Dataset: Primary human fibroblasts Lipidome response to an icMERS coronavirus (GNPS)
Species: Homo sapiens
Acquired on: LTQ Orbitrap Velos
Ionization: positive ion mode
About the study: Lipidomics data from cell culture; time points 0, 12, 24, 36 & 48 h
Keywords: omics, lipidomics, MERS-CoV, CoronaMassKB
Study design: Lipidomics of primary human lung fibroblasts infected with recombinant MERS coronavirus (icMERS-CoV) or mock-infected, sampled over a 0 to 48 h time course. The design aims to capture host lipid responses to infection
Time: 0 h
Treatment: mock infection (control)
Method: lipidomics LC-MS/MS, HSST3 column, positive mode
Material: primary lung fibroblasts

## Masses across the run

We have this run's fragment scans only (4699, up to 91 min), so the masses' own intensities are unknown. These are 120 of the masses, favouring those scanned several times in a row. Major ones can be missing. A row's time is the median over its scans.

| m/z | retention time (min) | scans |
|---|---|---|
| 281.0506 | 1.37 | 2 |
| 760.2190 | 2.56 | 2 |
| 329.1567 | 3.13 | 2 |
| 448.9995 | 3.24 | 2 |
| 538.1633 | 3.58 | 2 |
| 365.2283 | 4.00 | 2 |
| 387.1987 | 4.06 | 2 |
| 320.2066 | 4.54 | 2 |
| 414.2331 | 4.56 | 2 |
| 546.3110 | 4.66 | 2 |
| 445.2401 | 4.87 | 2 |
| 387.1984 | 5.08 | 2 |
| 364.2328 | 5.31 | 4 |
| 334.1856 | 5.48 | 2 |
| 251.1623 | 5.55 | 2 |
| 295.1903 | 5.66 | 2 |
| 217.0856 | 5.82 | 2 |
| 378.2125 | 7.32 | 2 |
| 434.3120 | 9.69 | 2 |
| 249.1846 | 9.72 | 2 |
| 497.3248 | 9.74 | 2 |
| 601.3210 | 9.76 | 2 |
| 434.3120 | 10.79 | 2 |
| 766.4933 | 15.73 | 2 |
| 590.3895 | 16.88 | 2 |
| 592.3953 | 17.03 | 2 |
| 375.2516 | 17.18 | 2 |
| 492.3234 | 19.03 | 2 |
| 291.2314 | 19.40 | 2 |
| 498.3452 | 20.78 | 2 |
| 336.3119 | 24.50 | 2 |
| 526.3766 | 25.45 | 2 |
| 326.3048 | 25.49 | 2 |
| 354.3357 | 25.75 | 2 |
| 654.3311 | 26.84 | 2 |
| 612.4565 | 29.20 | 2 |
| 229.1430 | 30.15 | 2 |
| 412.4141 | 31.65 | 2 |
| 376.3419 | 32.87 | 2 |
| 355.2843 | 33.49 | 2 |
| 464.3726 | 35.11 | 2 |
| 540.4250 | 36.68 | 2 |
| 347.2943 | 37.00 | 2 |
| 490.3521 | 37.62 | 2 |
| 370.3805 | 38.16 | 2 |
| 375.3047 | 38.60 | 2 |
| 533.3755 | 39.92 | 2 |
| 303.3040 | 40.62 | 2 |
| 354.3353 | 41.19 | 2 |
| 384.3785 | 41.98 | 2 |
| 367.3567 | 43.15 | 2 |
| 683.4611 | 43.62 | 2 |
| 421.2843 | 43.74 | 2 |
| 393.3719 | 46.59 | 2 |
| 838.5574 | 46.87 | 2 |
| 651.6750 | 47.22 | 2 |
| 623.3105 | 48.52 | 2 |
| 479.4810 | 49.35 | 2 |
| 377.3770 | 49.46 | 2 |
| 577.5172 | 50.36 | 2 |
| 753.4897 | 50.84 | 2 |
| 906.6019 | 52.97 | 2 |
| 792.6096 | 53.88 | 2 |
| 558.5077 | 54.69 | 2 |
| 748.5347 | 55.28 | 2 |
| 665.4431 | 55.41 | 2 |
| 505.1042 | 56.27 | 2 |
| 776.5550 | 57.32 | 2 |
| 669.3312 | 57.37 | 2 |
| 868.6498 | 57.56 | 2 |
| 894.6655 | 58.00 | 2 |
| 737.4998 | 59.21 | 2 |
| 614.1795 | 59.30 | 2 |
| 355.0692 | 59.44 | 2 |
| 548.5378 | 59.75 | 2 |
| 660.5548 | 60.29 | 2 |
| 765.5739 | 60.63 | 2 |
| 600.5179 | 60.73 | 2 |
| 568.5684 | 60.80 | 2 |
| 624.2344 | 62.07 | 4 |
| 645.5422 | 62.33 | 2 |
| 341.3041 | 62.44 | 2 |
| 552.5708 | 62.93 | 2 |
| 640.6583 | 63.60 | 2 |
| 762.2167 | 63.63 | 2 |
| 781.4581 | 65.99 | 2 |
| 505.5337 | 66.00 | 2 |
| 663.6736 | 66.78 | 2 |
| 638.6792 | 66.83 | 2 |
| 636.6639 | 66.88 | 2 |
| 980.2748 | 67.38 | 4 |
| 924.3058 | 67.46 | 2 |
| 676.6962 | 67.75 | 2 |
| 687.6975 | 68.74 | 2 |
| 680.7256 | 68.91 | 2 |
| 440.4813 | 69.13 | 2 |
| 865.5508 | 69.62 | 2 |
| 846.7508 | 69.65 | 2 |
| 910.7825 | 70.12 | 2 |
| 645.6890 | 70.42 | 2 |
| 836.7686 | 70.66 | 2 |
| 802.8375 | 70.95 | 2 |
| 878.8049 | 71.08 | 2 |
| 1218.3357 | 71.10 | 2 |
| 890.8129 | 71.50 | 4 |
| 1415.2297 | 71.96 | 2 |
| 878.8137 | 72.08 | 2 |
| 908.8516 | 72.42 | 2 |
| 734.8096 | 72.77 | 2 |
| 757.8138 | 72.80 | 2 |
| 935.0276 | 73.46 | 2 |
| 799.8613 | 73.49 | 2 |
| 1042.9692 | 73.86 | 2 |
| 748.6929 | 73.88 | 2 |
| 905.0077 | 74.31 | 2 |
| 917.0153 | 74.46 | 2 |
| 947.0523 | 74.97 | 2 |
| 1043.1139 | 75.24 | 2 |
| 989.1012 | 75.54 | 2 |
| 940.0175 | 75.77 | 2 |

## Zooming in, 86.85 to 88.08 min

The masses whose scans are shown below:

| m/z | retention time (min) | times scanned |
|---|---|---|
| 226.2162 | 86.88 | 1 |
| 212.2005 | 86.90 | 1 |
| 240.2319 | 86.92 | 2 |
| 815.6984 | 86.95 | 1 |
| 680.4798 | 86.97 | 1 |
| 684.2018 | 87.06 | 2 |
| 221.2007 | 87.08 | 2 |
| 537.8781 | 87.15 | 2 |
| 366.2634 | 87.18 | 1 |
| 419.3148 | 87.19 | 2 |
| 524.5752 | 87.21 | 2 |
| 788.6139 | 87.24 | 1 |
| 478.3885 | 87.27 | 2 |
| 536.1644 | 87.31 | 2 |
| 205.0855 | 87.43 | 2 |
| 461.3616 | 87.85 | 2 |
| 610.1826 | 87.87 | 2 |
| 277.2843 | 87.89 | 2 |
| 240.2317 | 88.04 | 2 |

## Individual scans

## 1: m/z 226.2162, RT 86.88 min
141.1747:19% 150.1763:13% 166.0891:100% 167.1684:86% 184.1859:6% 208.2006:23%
Best ion formula, uncertain: C14H28NO+. This scan alone may not settle the call. Some main peaks are unassigned, so the spectrum may be mixed.

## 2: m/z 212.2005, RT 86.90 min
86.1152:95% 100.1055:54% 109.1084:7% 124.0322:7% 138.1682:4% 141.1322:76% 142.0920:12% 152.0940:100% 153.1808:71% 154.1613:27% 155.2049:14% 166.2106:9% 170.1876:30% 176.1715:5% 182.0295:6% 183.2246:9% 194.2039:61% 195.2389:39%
Best ion formula, uncertain: C13H26NO+. This scan alone may not settle the call. Some main peaks are unassigned, so the spectrum may be mixed.

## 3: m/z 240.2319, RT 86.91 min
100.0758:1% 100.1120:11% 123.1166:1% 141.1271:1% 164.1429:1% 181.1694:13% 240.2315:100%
Best ion formula, uncertain: C15H30NO+.

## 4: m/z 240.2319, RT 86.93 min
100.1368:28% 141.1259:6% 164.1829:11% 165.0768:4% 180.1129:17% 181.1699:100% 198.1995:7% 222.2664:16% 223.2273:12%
Best ion formula, uncertain: C15H30NO+. This scan alone may not settle the call. Some main peaks are unassigned, so the spectrum may be mixed.

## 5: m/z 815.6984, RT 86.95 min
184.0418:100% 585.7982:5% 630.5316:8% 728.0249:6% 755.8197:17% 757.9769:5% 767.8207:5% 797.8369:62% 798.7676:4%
Best ion formula, uncertain: C47H96N2O6P+. Some main peaks are unassigned, so the spectrum may be mixed.

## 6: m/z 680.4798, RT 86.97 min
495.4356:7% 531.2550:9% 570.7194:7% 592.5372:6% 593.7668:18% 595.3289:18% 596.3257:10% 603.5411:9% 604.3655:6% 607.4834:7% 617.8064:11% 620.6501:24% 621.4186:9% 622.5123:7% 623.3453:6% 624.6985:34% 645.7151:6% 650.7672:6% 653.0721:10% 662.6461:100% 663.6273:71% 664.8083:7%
Best ion formula, uncertain: C42H67NO4P+. This ion alone may not settle the call. Some main peaks are unassigned, so the spectrum may be mixed.

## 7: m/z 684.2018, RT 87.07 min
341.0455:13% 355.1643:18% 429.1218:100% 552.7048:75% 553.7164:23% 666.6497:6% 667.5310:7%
Likely siloxane background ion. This scan alone may not settle the call. Estimated probability 0.93.

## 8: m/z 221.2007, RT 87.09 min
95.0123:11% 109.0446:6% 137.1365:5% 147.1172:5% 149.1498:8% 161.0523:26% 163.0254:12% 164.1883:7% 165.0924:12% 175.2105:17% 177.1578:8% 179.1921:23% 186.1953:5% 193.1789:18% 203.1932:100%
Low-mass fragments fit 147.1172 C11H15+. No confident formula. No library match.

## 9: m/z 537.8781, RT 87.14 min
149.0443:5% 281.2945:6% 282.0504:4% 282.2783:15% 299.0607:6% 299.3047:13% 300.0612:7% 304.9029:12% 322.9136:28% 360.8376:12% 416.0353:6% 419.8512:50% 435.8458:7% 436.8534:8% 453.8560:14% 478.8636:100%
Likely inorganic or metal-containing ion. Estimated probability 0.80.

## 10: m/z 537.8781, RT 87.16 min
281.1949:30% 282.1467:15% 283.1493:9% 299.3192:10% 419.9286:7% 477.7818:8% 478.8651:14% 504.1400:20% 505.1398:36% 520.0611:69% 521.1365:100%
Likely inorganic or metal-containing ion. This scan alone may not settle the call. Estimated probability 0.78.

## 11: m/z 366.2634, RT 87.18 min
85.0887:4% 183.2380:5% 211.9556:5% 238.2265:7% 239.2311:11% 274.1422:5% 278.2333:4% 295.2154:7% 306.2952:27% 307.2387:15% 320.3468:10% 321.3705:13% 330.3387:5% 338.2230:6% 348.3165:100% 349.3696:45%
Best ion formula, uncertain: C21H36NO4+. This scan alone may not settle the call. Some main peaks are unassigned, so the spectrum may be mixed.

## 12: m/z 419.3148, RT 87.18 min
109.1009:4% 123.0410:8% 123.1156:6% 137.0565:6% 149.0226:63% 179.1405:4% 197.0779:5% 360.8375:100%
C26H43O4+; most likely C26H42O4 as [M+H]+. No structure assigned.

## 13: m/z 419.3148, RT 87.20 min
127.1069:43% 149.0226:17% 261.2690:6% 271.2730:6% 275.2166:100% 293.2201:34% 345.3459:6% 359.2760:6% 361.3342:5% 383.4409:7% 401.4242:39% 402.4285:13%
Best ion formula, uncertain: C26H43O4+. This scan alone may not settle the call. Some main peaks are unassigned, so the spectrum may be mixed.

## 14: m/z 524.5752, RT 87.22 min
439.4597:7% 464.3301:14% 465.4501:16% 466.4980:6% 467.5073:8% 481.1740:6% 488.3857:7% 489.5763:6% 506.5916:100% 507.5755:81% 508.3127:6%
Best ion formula, uncertain: C35H74NO+.

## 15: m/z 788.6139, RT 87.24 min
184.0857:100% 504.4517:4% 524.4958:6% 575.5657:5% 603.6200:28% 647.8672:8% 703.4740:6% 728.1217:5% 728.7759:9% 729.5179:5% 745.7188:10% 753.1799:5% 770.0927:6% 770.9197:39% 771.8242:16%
Best ion formula, uncertain: C44H87NO8P+. Estimated probability 0.58. Likely class: Glycerophospholipids.
Assigned peaks:
  504.4517 C29H63NO3P+

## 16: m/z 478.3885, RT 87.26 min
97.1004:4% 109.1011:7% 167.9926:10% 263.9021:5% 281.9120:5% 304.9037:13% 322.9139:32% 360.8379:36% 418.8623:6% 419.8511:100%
Best ion formula, uncertain: C29H52NO4+. This scan alone may not settle the call. Some main peaks are unassigned, so the spectrum may be mixed.

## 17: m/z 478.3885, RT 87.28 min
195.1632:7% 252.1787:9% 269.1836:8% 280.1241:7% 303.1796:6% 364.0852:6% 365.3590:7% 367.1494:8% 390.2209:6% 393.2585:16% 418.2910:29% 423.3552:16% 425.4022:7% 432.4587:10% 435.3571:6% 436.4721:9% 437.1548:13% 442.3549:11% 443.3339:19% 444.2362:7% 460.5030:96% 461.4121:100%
Best ion formula, uncertain: C29H52NO4+. This scan alone may not settle the call. Some main peaks are unassigned, so the spectrum may be mixed.

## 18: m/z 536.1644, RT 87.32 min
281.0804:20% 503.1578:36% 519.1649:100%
Likely siloxane background ion. This scan alone may not settle the call. Estimated probability 0.93.

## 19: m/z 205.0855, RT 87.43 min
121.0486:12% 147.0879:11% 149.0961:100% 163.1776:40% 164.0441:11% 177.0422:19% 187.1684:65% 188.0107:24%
Best ion formula, uncertain: C12H13O3+. Some main peaks are unassigned, so the spectrum may be mixed.

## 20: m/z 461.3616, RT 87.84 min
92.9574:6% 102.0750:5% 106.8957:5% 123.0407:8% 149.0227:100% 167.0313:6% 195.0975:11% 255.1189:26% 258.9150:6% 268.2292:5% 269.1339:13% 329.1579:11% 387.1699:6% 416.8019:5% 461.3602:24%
Best ion formula, uncertain: C29H49O4+. This scan alone may not settle the call. Estimated probability 0.78.
Assigned peaks:
  149.0227 C8H5O3+
  461.3602 C29H49O4+ (precursor)
Ranked candidates for C29H48O4 [M+H]+:
  1-O-decyl 2-O-undecyl benzene-1,2-dicarboxylate, CCCCCCCCCCCOC(=O)c1ccccc1C(=O)OCCCCCCCCCC 0.12
  1-O-decyl 2-O-(9-methyldecyl) benzene-1,2-dicarboxylate, CCCCCCCCCCOC(=O)c1ccccc1C(=O)OCCCCCCCCC(C)C 0.06
  2-O-(8-methylnonyl) 1-O-undecyl benzene-1,2-dicarboxylate, CCCCCCCCCCCOC(=O)c1ccccc1C(=O)OCCCCCCCC(C)C 0.04
  2-O-hexan-3-yl 1-O-pentadecyl benzene-1,2-dicarboxylate, CCCCCCCCCCCCCCCOC(=O)c1ccccc1C(=O)OC(CC)CCC 0.03
  1-O-octyl 2-O-tridecyl benzene-1,2-dicarboxylate, CCCCCCCCCCCCCOC(=O)c1ccccc1C(=O)OCCCCCCCC 0.03
  not listed 0.72

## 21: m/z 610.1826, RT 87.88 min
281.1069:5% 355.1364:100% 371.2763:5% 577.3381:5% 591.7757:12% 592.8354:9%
Likely siloxane background ion. This scan alone may not settle the call. Estimated probability 0.93.

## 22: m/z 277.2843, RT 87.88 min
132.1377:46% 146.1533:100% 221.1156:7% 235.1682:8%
Low-mass fragments fit 146.1533 C8H20NO+, 132.1377 C7H18NO+. No confident formula. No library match.

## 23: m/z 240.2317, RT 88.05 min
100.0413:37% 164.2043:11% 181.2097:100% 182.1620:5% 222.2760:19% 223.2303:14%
Best ion formula, uncertain: C15H30NO+. This scan alone may not settle the call. Some main peaks are unassigned, so the spectrum may be mixed.

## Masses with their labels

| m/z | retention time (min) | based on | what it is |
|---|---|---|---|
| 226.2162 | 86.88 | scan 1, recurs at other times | tentatively C14H28NO+ (the spectrum may be mixed) (perhaps background, or a peak's tail) |
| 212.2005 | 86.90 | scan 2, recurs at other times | tentatively C13H26NO+ (the spectrum may be mixed) (perhaps background, or a peak's tail) |
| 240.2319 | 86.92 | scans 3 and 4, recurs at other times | tentatively C15H30NO+ (perhaps background, or a peak's tail) |
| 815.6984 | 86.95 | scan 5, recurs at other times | tentatively C47H96N2O6P+ (the spectrum may be mixed) (perhaps background, or a peak's tail) |
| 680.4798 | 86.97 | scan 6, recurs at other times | tentatively C42H67NO4P+ (the spectrum may be mixed) (perhaps background, or a peak's tail) |
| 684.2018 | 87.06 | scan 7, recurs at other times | probably a siloxane background ion (perhaps background, or a peak's tail) |
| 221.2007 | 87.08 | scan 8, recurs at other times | not assigned (perhaps background, or a peak's tail) |
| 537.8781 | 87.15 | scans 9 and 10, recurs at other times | probably an inorganic or metal-containing ion (perhaps background, or a peak's tail) |
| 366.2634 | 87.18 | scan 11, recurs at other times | tentatively C21H36NO4+ (the spectrum may be mixed) (perhaps background, or a peak's tail) |
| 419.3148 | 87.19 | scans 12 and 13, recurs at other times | probably C26H42O4 [M+H]+ (perhaps background, or a peak's tail) |
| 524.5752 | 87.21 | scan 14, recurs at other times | tentatively C35H74NO+ (perhaps background, or a peak's tail) |
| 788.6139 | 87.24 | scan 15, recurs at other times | tentatively C44H87NO8P+ (perhaps background, or a peak's tail) |
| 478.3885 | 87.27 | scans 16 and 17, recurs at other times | tentatively C29H52NO4+ (the spectrum may be mixed) (perhaps background, or a peak's tail) |
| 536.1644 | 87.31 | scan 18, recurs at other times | probably a siloxane background ion (perhaps background, or a peak's tail) |
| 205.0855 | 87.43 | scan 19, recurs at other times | tentatively C12H13O3+ (the spectrum may be mixed) (perhaps background, or a peak's tail) |
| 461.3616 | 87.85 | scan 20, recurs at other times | tentatively C29H49O4+ (perhaps background, or a peak's tail) |
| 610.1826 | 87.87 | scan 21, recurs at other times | probably a siloxane background ion (perhaps background, or a peak's tail) |
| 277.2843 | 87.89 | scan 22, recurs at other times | not assigned (perhaps background, or a peak's tail) |
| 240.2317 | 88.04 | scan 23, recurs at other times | tentatively C15H30NO+ (the spectrum may be mixed) (perhaps background, or a peak's tail) |